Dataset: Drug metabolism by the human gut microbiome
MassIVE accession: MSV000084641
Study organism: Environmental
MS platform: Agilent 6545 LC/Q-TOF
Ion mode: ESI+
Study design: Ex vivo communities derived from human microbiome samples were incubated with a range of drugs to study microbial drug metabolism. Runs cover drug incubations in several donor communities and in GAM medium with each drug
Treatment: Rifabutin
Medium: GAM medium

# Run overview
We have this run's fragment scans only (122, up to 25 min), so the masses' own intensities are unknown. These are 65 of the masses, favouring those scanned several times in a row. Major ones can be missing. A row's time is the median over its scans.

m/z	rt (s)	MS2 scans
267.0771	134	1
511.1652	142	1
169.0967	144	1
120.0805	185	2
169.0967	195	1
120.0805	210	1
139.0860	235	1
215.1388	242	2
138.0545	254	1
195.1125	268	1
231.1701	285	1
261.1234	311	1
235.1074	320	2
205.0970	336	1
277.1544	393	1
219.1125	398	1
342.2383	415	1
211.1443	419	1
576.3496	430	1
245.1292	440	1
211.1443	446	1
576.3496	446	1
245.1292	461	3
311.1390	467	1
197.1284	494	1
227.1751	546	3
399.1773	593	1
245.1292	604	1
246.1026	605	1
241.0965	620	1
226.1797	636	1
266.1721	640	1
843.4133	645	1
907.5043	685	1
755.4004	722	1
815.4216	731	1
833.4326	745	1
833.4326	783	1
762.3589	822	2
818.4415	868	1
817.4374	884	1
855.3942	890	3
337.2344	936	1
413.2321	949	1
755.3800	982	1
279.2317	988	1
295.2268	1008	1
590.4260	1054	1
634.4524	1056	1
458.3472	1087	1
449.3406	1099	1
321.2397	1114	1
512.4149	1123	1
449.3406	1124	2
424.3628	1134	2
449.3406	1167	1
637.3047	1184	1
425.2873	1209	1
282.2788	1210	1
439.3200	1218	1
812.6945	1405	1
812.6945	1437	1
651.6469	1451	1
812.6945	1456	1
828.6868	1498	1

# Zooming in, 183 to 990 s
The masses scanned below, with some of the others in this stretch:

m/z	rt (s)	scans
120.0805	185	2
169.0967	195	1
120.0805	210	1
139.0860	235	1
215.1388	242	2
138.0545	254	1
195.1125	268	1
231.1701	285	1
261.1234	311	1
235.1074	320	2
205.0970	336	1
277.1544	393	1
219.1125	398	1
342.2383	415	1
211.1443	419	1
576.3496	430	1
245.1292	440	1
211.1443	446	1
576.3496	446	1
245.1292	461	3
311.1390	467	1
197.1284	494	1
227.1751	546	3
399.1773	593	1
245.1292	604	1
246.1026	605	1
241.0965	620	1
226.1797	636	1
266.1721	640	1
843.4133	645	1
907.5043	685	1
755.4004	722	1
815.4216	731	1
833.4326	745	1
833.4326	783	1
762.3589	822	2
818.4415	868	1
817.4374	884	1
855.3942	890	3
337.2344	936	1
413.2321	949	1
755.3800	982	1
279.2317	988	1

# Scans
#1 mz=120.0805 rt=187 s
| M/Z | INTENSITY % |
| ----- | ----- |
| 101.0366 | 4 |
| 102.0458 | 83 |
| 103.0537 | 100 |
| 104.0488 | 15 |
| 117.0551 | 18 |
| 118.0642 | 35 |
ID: Composition C8H10N+; not identified further. (p = 1.00).
Peak formulas, by exact mass:
- 103.0537 C8H7+ (NH3 lost)

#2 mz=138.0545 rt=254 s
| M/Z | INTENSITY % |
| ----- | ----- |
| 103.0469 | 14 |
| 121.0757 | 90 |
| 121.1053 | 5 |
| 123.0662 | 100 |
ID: Tentative composition C7H8NO2+. Much of the strong signal is not assigned to this ion.

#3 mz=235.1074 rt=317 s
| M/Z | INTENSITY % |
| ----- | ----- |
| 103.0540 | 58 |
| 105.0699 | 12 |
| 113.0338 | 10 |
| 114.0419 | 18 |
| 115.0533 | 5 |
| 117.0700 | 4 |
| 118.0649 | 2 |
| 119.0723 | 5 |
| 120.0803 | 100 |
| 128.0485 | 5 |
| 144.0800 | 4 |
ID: Ion C12H15N2O3+, likely [M+H]+ of C12H14N2O3; structure open. (p = 0.98). Class: Carboxylic acids and derivatives.
Peak formulas, by exact mass:
- 103.0540 C8H7+ (C4H8N2O3 lost)
- 105.0699 C8H9+ (C4H6N2O3 lost)
- 113.0338 C4H5N2O2+ (C8H10O lost)
- 115.0533 C9H7+ (C3H8N2O3 lost)
- 117.0700 C9H9+ (C3H6N2O3 lost)
- 120.0803 C8H10N+ (C4H5NO3 lost)
- 128.0485 C9H6N+ (C3H9NO3 lost)
Chance of each structure for C12H14N2O3 [M+H]+:
- CYCLO(-PHE-SER), O=C1NC(Cc2ccccc2)C(=O)NC1CO: 0.43
- 6-benzyl-3-hydroxy-3-methylpiperazine-2,5-dione, CC1(O)NC(=O)C(Cc2ccccc2)NC1=O: 0.06
- NC(CO)C1=NC(Cc2ccccc2)C(=O)O1 (in silico): 0.03
- something else: 0.48

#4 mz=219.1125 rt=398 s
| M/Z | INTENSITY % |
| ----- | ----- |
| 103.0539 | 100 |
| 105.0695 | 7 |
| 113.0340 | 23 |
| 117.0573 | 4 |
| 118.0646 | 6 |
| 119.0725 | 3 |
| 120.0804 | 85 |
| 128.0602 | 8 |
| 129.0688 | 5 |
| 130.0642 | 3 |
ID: Ion C12H15N2O2+, likely [M+H]+ of C12H14N2O2; structure open. (p = 0.99). Class: Carboxylic acids and derivatives.
Peak formulas, by exact mass:
- 103.0539 C8H7+ (C4H8N2O2 lost)
- 105.0695 C8H9+ (C4H6N2O2 lost)
- 113.0340 C4H5N2O2+ (C8H10 lost)
- 118.0646 C8H8N+ (C4H7NO2 lost)
- 120.0804 C8H10N+ (C4H5NO2 lost)
- 129.0688 C10H9+ (C2H6N2O2 lost)
Chance of each structure for C12H14N2O2 [M+H]+:
- Cyclo(L-Phe-Ala), CC1NC(=O)C(Cc2ccccc2)NC1=O: 0.15
- something else: 0.85

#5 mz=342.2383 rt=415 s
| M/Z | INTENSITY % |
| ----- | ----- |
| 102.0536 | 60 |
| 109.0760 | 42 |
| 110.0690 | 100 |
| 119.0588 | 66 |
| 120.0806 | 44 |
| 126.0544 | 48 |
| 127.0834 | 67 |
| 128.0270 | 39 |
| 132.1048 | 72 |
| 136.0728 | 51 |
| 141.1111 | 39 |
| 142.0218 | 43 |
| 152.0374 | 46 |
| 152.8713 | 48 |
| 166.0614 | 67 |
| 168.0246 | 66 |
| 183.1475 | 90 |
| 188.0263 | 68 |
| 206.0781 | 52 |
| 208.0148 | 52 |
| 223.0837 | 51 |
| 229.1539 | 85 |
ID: By mass alone: 120.0806 C8H10N+, 109.0760 C6H9N2+, 102.0536 C4H8NO2+. Commonly read as 120.0806 (phenylalanine immonium), though other structures fit.

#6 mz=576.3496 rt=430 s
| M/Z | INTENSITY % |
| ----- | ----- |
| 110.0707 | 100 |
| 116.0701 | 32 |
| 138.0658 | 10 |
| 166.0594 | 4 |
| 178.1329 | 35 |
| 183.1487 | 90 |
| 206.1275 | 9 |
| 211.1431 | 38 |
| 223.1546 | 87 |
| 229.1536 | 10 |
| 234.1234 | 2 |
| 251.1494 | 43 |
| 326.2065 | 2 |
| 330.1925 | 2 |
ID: Composition C28H46N7O6+; not identified further. (p = 1.00). Class: Polypeptides.
Peak formulas, by exact mass:
- 110.0707 C5H8N3+
- 116.0701 C5H10NO2+
- 138.0658 C6H8N3O+
- 178.1329 C10H16N3+
- 183.1487 C10H19N2O+
- 206.1275 C11H16N3O+
- 211.1431 C11H19N2O2+
- 229.1536 C11H21N2O3+

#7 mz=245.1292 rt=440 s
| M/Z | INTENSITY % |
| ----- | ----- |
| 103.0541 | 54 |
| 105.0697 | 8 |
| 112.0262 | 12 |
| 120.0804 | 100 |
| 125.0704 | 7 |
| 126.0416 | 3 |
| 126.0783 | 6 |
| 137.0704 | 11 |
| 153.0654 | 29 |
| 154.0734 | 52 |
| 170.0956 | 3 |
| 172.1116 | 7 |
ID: Composition C14H17N2O2+; not identified further. (p = 1.00).
Peak formulas, by exact mass:
- 103.0541 C8H7+ (C6H10N2O2 lost)
- 105.0697 C8H9+ (C6H8N2O2 lost)
- 120.0804 C8H10N+ (C6H7NO2 lost)
- 125.0704 C6H9N2O+ (C8H8O lost)
- 137.0704 C7H9N2O+ (C7H8O lost)
- 153.0654 C7H9N2O2+ (C7H8 lost)
- 172.1116 C12H14N+ (C2H3NO2 lost)

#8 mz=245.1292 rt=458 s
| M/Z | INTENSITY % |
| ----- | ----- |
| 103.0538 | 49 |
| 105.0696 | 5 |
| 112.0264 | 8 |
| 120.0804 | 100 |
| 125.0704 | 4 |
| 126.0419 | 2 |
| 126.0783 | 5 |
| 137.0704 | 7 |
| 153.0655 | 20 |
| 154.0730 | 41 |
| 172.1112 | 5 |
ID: Composition C14H17N2O2+; not identified further. (p = 1.00). Class: Carboxylic acids and derivatives.
Peak formulas, by exact mass:
- 103.0538 C8H7+ (C6H10N2O2 lost)
- 105.0696 C8H9+ (C6H8N2O2 lost)
- 120.0804 C8H10N+ (C6H7NO2 lost)
- 125.0704 C6H9N2O+ (C8H8O lost)
- 137.0704 C7H9N2O+ (C7H8O lost)
- 153.0655 C7H9N2O2+ (C7H8 lost)
- 172.1112 C12H14N+ (C2H3NO2 lost)

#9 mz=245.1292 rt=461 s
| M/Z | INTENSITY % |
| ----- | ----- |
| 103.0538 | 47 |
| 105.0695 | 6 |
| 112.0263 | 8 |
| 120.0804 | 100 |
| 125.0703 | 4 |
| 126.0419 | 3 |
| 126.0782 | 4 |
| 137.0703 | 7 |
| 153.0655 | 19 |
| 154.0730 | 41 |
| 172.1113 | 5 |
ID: Composition C14H17N2O2+; not identified further. (p = 1.00). Class: Carboxylic acids and derivatives.
Peak formulas, by exact mass:
- 103.0538 C8H7+ (C6H10N2O2 lost)
- 105.0695 C8H9+ (C6H8N2O2 lost)
- 120.0804 C8H10N+ (C6H7NO2 lost)
- 125.0703 C6H9N2O+ (C8H8O lost)
- 137.0703 C7H9N2O+ (C7H8O lost)
- 153.0655 C7H9N2O2+ (C7H8 lost)
- 172.1113 C12H14N+ (C2H3NO2 lost)

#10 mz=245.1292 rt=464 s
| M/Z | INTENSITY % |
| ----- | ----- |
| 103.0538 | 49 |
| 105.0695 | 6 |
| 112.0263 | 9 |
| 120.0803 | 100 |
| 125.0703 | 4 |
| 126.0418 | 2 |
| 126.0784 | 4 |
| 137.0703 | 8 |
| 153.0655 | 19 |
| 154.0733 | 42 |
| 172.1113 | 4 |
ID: Composition C14H17N2O2+; not identified further. (p = 1.00).
Peak formulas, by exact mass:
- 103.0538 C8H7+ (C6H10N2O2 lost)
- 105.0695 C8H9+ (C6H8N2O2 lost)
- 120.0803 C8H10N+ (C6H7NO2 lost)
- 125.0703 C6H9N2O+ (C8H8O lost)
- 137.0703 C7H9N2O+ (C7H8O lost)
- 153.0655 C7H9N2O2+ (C7H8 lost)
- 172.1113 C12H14N+ (C2H3NO2 lost)

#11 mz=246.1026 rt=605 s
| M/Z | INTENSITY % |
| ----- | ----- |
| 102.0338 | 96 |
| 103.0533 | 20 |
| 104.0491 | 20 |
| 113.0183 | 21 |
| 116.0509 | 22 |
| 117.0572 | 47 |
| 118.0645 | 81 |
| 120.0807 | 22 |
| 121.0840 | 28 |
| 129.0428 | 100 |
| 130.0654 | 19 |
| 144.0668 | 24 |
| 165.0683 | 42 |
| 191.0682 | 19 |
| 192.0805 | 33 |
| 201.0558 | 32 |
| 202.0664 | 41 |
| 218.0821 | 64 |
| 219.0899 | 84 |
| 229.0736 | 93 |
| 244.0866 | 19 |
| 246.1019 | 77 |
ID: Ion C16H12N3+, likely [M+H]+ of C16H11N3; structure open. (p = 0.99).
Peak formulas, by exact mass:
- 102.0338 C7H4N+ (C9H8N2 lost)
- 103.0533 C8H7+ (C8H5N3 lost)
- 104.0491 C7H6N+ (C9H6N2 lost)
- 118.0645 C8H8N+ (C8H4N2 lost)
- 130.0654 C9H8N+ (C7H4N2 lost)
- 165.0683 C13H9+ (C3H3N3 lost)
- 192.0805 C14H10N+ (C2H2N2 lost)
- 219.0899 C15H11N2+ (HCN lost)
- 229.0736 C16H9N2+ (NH3 lost)
- 246.1019 C16H12N3+ precursor
Chance of each structure for C16H11N3 [M+H]+:
- 2-(4-phenylpyrazol-1-yl)benzonitrile, N#Cc1ccccc1-n1cc(-c2ccccc2)cn1: 0.10
- Paprotrain, N#CC(=Cc1cccnc1)c1c[nH]c2ccccc12: 0.09
- something else: 0.81

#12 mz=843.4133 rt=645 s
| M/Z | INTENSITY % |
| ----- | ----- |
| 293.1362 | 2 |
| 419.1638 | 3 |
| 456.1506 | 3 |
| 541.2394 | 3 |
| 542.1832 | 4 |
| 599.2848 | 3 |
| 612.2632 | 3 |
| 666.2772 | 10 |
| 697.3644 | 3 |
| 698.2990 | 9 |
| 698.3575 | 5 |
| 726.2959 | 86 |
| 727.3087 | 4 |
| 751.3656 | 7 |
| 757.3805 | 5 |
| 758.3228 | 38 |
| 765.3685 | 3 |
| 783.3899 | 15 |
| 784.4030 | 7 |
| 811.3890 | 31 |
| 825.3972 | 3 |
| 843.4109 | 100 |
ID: Losses from the precursor: CH4O to 811.3890, C2H4O2 to 783.3899.

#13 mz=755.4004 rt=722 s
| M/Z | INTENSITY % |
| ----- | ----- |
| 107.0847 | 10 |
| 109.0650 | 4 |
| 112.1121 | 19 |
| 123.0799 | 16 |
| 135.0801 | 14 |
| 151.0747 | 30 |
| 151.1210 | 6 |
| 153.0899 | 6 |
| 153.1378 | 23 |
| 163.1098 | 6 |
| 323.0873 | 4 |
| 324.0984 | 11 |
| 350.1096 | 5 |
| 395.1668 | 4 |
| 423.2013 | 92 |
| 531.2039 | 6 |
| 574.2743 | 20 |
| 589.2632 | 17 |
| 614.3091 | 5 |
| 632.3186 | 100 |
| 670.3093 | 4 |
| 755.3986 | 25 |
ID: By mass alone: 112.1121 C7H14N+. Formula candidates: C43H55N4O8+, score 0.10.

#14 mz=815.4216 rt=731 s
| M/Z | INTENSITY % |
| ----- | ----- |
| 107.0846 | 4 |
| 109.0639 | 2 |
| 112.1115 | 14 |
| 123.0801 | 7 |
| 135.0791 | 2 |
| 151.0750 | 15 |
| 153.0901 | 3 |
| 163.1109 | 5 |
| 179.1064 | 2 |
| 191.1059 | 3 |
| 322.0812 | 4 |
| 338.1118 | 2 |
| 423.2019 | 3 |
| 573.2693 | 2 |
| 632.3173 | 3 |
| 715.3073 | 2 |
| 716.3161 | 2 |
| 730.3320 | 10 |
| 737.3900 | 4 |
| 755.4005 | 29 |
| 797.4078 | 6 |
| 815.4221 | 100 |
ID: Ion C45H59N4O10+, likely [M+H]+ of C45H58N4O10; structure open. (p = 0.89).
Peak formulas, by exact mass:
- 107.0846 C8H11+
- 109.0639 C7H9O+
- 112.1115 C7H14N+
- 123.0801 C8H11O+
- 135.0791 C9H11O+
- 151.0750 C9H11O2+
- 153.0901 C9H13O2+
- 163.1109 C11H15O+
- 179.1064 C11H15O2+
- 191.1059 C12H15O2+
- 322.0812 C17H12N3O4+
- 338.1118 C18H16N3O4+
- 716.3161 C39H46N3O10+ (C6H13N lost)
- 730.3320 C40H48N3O10+ (C5H11N lost)
- 737.3900 C43H53N4O7+ (C2H6O3 lost)
- 755.4005 C43H55N4O8+ (C2H4O2 lost)
- 797.4078 C45H57N4O9+ (H2O lost)
- 815.4221 C45H59N4O10+ precursor
Chance of each structure:
- CC(=O)OC1C(C)CC=COC2(C)Oc3c(C)c(O)c4c(O)c(c5c(c4c3C2=O)=NC2(CCN(CC(C)C)CC2)N=5)NC(=O)C(C)=CCCC(C)C23OC(O2)(C1C)C3C as [M+H]+: 0.07
- 27-O-demethylrifabutin, CC(=O)OC1C(C)C(O)C=COC2(C)Oc3c(C)c(O)c4c(O)c(c5c(c4c3C2=O)NC2(CCN(CC(C)C)CC2)N=5)=NC(=O)C(C)=CC=CC(C)C(O)C(C)C(O)C1C as [M+H-H2O]+: 0.06
- CC(=O)OC1C(C)CC=COC2(C)Oc3c(C)c(O)c4c(O)c(c5c(c4c3C2=O)NC2(CCN(CC(C)C)CC2)N=5)=NC(=O)C(C)=CC=CC(C)C(O)C(C)C(=O)C1C as [M+H]+ (in silico): 0.05
- something else: 0.82

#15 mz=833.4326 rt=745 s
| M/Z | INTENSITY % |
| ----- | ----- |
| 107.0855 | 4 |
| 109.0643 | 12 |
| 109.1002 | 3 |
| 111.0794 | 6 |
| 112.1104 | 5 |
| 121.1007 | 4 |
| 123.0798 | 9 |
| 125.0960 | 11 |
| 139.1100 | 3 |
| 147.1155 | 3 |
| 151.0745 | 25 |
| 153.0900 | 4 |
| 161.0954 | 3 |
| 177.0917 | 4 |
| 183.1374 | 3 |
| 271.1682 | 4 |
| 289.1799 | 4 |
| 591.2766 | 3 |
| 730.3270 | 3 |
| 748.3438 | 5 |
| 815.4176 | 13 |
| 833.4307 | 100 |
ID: [M+H]+ of C45H60N4O11; a weak lead is 27-O-demethylrifabutin, CC(=O)OC1C(C)C(O)C=COC2(C)Oc3c(C)c(O)c4c(O)c(c5c(c4c3C2=O)NC2(CCN(CC(C)C)CC2)N=5)=NC(=O)C(C)=CC=CC(C)C(O)C(C)C(O)C1C or something close to it. (p = 0.52).
Peak formulas, by exact mass:
- 107.0855 C8H11+
- 109.0643 C7H9O+
- 109.1002 C8H13+
- 111.0794 C7H11O+
- 112.1104 C7H14N+
- 121.1007 C9H13+
- 123.0798 C8H11O+
- 125.0960 C8H13O+
- 147.1155 C11H15+
- 151.0745 C9H11O2+
- 153.0900 C9H13O2+
- 161.0954 C11H13O+
- 177.0917 C11H13O2+
- 183.1374 C11H19O2+
- 271.1682 C18H23O2+
- 289.1799 C18H25O3+
- 730.3270 C40H48N3O10+ (C5H13NO lost)
- 748.3438 C40H50N3O11+ (C5H11N lost)
- 815.4176 C45H59N4O10+ (H2O lost)
- 833.4307 C45H61N4O11+ precursor
Chance of each structure for C45H60N4O11 [M+H]+:
- 27-O-demethylrifabutin, CC(=O)OC1C(C)C(O)C=COC2(C)Oc3c(C)c(O)c4c(O)c(c5c(c4c3C2=O)NC2(CCN(CC(C)C)CC2)N=5)=NC(=O)C(C)=CC=CC(C)C(O)C(C)C(O)C1C: 0.24
- COC1C=COC2(C)Oc3c(C)c(O)c4c(O)c(c5c(c4c3C2=O)NC2(CCN(CC(C)C)CC2)N=5)=NC(=O)C(C)=CC=CC(C)C(O)C(C)C(O)C(C)C(OC(C)=O)C1: 0.14
- COC1C=COC2(C)Oc3c(C)c(O)c4c(O)c(c5c(c4c3C2=O)=NC2(CCN(C(C)C)CC2)N=5)NC(=O)C(C)=CC=CC(C)C(O)C(C)C(O)C(C)C(OC(C)=O)C1C: 0.07
- CCCN1CCC2(CC1)N=c1c3c(O)c4c(O)c(C)c5c(c4c1=N2)C(=O)C(C)(OC=CC(OC)C(C)C(OC(C)=O)C(C)C(O)C(C)C(O)C(C)C=CC=C(C)C(=O)N3)O5: 0.06
- something else: 0.49

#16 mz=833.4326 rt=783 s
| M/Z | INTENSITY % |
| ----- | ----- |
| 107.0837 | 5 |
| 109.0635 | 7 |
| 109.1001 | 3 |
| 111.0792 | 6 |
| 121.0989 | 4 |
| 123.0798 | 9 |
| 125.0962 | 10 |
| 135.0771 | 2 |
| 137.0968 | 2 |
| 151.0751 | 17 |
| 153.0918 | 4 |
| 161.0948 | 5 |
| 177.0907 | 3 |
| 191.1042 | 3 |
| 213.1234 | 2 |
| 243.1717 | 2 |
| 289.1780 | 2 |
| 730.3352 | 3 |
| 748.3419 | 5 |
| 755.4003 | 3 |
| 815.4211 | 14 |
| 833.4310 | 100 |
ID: [M+H]+ of C45H60N4O11; a weak lead is 27-O-demethylrifabutin, CC(=O)OC1C(C)C(O)C=COC2(C)Oc3c(C)c(O)c4c(O)c(c5c(c4c3C2=O)NC2(CCN(CC(C)C)CC2)N=5)=NC(=O)C(C)=CC=CC(C)C(O)C(C)C(O)C1C or something close to it. (p = 0.52).
Peak formulas, by exact mass:
- 107.0837 C8H11+
- 109.0635 C7H9O+
- 109.1001 C8H13+
- 111.0792 C7H11O+
- 123.0798 C8H11O+
- 125.0962 C8H13O+
- 135.0771 C4H11N2O3+
- 137.0968 C9H13O+
- 151.0751 C9H11O2+
- 153.0918 C9H13O2+
- 161.0948 C11H13O+
- 177.0907 C11H13O2+
- 213.1234 C10H17N2O3+
- 289.1780 C18H25O3+
- 730.3352 C40H48N3O10+ (C5H13NO lost)
- 748.3419 C40H50N3O11+ (C5H11N lost)
- 755.4003 C43H55N4O8+ (C2H6O3 lost)
- 815.4211 C45H59N4O10+ (H2O lost)
- 833.4310 C45H61N4O11+ precursor
Chance of each structure for C45H60N4O11 [M+H]+:
- 27-O-demethylrifabutin, CC(=O)OC1C(C)C(O)C=COC2(C)Oc3c(C)c(O)c4c(O)c(c5c(c4c3C2=O)NC2(CCN(CC(C)C)CC2)N=5)=NC(=O)C(C)=CC=CC(C)C(O)C(C)C(O)C1C: 0.24
- COC1C=COC2(C)Oc3c(C)c(O)c4c(O)c(c5c(c4c3C2=O)NC2(CCN(CC(C)C)CC2)N=5)=NC(=O)C(C)=CC=CC(C)C(O)C(C)C(O)C(C)C(OC(C)=O)C1: 0.14
- COC1C=COC2(C)Oc3c(C)c(O)c4c(O)c(c5c(c4c3C2=O)=NC2(CCN(C(C)C)CC2)N=5)NC(=O)C(C)=CC=CC(C)C(O)C(C)C(O)C(C)C(OC(C)=O)C1C: 0.07
- CCCN1CCC2(CC1)N=c1c3c(O)c4c(O)c(C)c5c(c4c1=N2)C(=O)C(C)(OC=CC(OC)C(C)C(OC(C)=O)C(C)C(O)C(C)C(O)C(C)C=CC=C(C)C(=O)N3)O5: 0.06
- something else: 0.49

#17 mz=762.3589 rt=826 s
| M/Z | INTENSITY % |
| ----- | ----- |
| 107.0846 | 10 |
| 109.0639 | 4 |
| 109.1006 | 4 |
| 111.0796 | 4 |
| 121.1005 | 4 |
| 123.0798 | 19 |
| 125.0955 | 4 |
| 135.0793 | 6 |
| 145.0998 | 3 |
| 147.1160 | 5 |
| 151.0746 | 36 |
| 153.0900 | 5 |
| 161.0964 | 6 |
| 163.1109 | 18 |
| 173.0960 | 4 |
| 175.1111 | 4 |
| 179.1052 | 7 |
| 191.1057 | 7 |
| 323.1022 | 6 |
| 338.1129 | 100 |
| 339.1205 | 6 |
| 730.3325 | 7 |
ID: Ion C41H52N3O11+, likely [M+H]+ of C41H51N3O11; structure open. (p = 0.91).
Peak formulas, by exact mass:
- 107.0846 C8H11+
- 109.0639 C7H9O+
- 109.1006 C8H13+
- 123.0798 C8H11O+
- 135.0793 C9H11O+
- 147.1160 C11H15+
- 151.0746 C9H11O2+
- 153.0900 C9H13O2+
- 161.0964 C11H13O+
- 163.1109 C11H15O+
- 175.1111 C12H15O+
- 179.1052 C11H15O2+
- 191.1057 C12H15O2+
- 323.1022 C18H15N2O4+
- 338.1129 C18H16N3O4+
- 339.1205 C20H19O5+
- 730.3325 C40H48N3O10+ (CH4O lost)

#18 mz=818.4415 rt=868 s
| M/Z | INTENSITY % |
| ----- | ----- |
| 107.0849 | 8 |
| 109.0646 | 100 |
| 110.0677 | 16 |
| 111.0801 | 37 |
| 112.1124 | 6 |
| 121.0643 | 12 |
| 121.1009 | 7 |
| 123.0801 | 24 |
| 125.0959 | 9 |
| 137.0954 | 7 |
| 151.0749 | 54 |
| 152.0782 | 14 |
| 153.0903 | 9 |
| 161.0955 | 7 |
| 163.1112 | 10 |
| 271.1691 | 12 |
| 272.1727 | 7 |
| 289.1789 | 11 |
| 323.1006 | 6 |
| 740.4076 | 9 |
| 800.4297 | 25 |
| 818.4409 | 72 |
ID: Losses from the precursor: H2O to 800.4297. By mass alone: 121.1009 C9H13+, 112.1124 C7H14N+, 107.0849 C8H11+.

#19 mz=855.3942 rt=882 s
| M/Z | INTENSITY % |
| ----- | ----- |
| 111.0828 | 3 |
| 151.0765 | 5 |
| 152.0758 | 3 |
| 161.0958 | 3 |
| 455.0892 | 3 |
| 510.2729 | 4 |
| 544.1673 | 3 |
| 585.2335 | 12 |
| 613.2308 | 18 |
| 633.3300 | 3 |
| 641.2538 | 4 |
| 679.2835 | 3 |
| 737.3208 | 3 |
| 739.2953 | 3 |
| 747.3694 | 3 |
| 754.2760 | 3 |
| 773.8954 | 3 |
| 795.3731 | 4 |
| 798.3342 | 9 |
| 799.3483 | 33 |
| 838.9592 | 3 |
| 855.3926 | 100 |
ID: Tentative composition C45H60KN4O10+. Another ion of the same compound would help confirm this. (p = 0.63).
Peak formulas, by exact mass:
- 161.0958 C11H13O+
- 737.3208 C41H50KN2O8+ (C4H10N2O2 lost)
- 739.2953 C40H48KN2O9+ (C5H12N2O lost)
- 754.2760 C39H45KN3O10+ (C6H15N lost)
- 795.3731 C43H56KN4O8+ (C2H4O2 lost)
- 798.3342 C42H53KN3O10+ (C3H7N lost)
- 855.3926 C45H60KN4O10+ precursor

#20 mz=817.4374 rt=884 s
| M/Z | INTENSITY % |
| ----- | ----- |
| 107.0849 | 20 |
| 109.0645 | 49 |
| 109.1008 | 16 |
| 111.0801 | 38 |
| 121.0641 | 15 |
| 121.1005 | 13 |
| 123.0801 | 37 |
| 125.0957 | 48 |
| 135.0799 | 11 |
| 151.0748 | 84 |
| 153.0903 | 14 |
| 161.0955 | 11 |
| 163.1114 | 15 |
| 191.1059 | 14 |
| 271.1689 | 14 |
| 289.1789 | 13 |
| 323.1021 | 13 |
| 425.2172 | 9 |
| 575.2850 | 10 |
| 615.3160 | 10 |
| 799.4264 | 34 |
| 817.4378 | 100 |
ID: Tentative composition C45H61N4O10+. (p = 0.76).
Peak formulas, by exact mass:
- 107.0849 C8H11+
- 109.0645 C7H9O+
- 109.1008 C8H13+
- 111.0801 C7H11O+
- 121.0641 C8H9O+
- 121.1005 C9H13+
- 123.0801 C8H11O+
- 125.0957 C8H13O+
- 135.0799 C9H11O+
- 151.0748 C9H11O2+
- 153.0903 C9H13O2+
- 161.0955 C11H13O+
- 163.1114 C11H15O+
- 191.1059 C12H15O2+
- 271.1689 C18H23O2+
- 289.1789 C18H25O3+
- 323.1021 C18H15N2O4+
- 799.4264 C45H59N4O9+ (H2O lost)
- 817.4378 C45H61N4O10+ precursor
Chance of each structure for C45H60N4O10 [M+H]+:
- CC(=O)OC1C(C)C(O)C=COC2(C)Oc3c(C)c(O)c4cc(c5c(c4c3C2=O)NC2(CCN(CC(C)C)CC2)N=5)=NC(=O)C(C)=CC=CC(C)C(O)C(C)C(O)C1C (in silico): 0.09
- CC(=O)OC1C(C)C(O)C=COC2(C)Oc3c(C)c(O)c4cc(c5c(c4c3C2=O)=NC2(CCN(CC(C)C)CC2)N=5)NC(=O)C(C)=CC=CC(C)C(O)C(C)C(O)C1C (in silico): 0.04
- COC1C=COC2(C)Oc3c(C)c(O)c4c(O)c(c5c(c4c3C2=O)=NC2(CCN(CC(C)C)CC2)N=5)NC(=O)C(C)=CC=CC(C)CC(C)C(O)C(C)C(OC=O)C1C: 0.04
- something else: 0.83

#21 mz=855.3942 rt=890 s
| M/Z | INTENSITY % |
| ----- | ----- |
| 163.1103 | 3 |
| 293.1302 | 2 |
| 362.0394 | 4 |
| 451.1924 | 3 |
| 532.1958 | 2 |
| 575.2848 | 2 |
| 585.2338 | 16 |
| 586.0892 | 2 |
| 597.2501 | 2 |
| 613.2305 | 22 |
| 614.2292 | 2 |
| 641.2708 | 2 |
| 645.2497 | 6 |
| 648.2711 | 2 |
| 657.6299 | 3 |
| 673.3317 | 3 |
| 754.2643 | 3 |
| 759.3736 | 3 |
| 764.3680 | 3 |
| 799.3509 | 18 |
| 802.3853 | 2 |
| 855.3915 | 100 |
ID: Not annotated.

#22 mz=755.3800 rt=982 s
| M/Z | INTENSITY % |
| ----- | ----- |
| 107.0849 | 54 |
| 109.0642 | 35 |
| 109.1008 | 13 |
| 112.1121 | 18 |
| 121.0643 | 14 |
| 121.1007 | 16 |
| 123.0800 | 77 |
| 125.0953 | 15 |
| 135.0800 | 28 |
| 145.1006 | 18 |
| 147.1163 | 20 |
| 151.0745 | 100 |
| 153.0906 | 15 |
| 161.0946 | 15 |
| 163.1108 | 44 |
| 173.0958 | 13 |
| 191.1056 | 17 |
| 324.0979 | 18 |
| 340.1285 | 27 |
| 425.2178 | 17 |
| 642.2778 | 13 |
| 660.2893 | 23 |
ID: By mass alone: 147.1163 C11H15+, 145.1006 C11H13+, 121.1007 C9H13+, 112.1121 C7H14N+, 109.1008 C8H13+, 107.0849 C8H11+.

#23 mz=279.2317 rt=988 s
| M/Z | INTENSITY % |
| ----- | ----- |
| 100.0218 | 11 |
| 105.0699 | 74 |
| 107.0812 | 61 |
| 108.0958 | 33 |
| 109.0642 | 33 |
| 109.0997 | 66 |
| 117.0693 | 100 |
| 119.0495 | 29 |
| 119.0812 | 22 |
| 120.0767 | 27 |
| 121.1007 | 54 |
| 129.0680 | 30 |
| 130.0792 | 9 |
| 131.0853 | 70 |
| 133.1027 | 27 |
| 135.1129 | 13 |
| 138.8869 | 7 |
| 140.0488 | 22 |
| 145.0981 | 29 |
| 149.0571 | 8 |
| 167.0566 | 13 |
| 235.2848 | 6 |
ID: Composition C18H31O2+; not identified further. (p = 1.00).
Peak formulas, by exact mass:
- 105.0699 C8H9+ (C10H22O2 lost)
- 109.0642 C7H9O+ (C11H22O lost)
- 109.0997 C8H13+ (C10H18O2 lost)
- 117.0693 C9H9+
- 119.0495 C8H7O+
- 121.1007 C9H13+ (C9H18O2 lost)
- 129.0680 C10H9+
- 131.0853 C10H11+

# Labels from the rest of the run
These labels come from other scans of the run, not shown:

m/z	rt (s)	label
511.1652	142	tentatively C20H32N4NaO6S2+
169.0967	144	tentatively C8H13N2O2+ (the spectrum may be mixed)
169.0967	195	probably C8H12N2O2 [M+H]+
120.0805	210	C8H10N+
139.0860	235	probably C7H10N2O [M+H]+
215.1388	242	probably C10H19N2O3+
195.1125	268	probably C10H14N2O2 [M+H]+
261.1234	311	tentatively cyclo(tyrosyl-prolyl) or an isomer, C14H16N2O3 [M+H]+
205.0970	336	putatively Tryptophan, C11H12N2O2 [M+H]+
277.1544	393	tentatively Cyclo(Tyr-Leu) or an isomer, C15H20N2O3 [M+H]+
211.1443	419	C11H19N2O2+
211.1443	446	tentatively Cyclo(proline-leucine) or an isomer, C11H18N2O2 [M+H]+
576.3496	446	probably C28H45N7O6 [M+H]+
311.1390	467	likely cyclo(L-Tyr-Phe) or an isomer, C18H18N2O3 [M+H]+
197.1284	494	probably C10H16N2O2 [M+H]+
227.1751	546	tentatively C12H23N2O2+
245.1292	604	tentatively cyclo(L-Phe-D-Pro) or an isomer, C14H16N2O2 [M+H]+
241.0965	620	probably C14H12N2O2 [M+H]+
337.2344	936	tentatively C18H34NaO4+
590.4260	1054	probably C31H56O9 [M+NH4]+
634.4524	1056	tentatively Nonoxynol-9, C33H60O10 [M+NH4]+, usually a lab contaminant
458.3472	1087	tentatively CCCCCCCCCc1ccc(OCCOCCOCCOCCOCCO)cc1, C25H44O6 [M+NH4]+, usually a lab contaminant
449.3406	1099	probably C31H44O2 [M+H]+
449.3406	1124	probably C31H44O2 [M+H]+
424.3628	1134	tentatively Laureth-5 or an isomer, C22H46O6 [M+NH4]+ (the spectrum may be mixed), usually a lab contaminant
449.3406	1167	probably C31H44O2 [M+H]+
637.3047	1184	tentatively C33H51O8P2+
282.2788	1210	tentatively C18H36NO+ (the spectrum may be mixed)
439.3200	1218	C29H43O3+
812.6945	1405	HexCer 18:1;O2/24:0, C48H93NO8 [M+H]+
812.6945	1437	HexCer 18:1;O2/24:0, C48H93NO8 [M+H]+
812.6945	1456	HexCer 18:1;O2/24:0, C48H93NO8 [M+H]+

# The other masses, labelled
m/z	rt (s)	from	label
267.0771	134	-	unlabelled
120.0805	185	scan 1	C8H10N+
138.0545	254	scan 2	tentatively C7H8NO2+ (the spectrum may be mixed)
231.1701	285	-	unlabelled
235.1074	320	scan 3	probably C12H14N2O3 [M+H]+
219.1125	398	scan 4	probably C12H14N2O2 [M+H]+
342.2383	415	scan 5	unlabelled
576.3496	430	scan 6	C28H46N7O6+
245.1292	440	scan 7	C14H17N2O2+
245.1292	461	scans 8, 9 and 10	C14H17N2O2+
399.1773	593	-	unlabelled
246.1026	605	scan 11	probably C16H11N3 [M+H]+
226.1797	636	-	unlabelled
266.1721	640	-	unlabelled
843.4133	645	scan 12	unlabelled
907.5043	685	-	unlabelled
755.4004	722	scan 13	unlabelled
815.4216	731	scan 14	probably C45H58N4O10 [M+H]+
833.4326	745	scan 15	tentatively 27-O-demethylrifabutin or an isomer, C45H60N4O11 [M+H]+
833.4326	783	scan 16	tentatively 27-O-demethylrifabutin or an isomer, C45H60N4O11 [M+H]+
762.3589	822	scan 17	probably C41H51N3O11 [M+H]+
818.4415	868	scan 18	unlabelled
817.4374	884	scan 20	tentatively C45H61N4O10+
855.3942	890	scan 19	tentatively C45H60KN4O10+
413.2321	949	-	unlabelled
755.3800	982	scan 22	unlabelled
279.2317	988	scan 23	C18H31O2+
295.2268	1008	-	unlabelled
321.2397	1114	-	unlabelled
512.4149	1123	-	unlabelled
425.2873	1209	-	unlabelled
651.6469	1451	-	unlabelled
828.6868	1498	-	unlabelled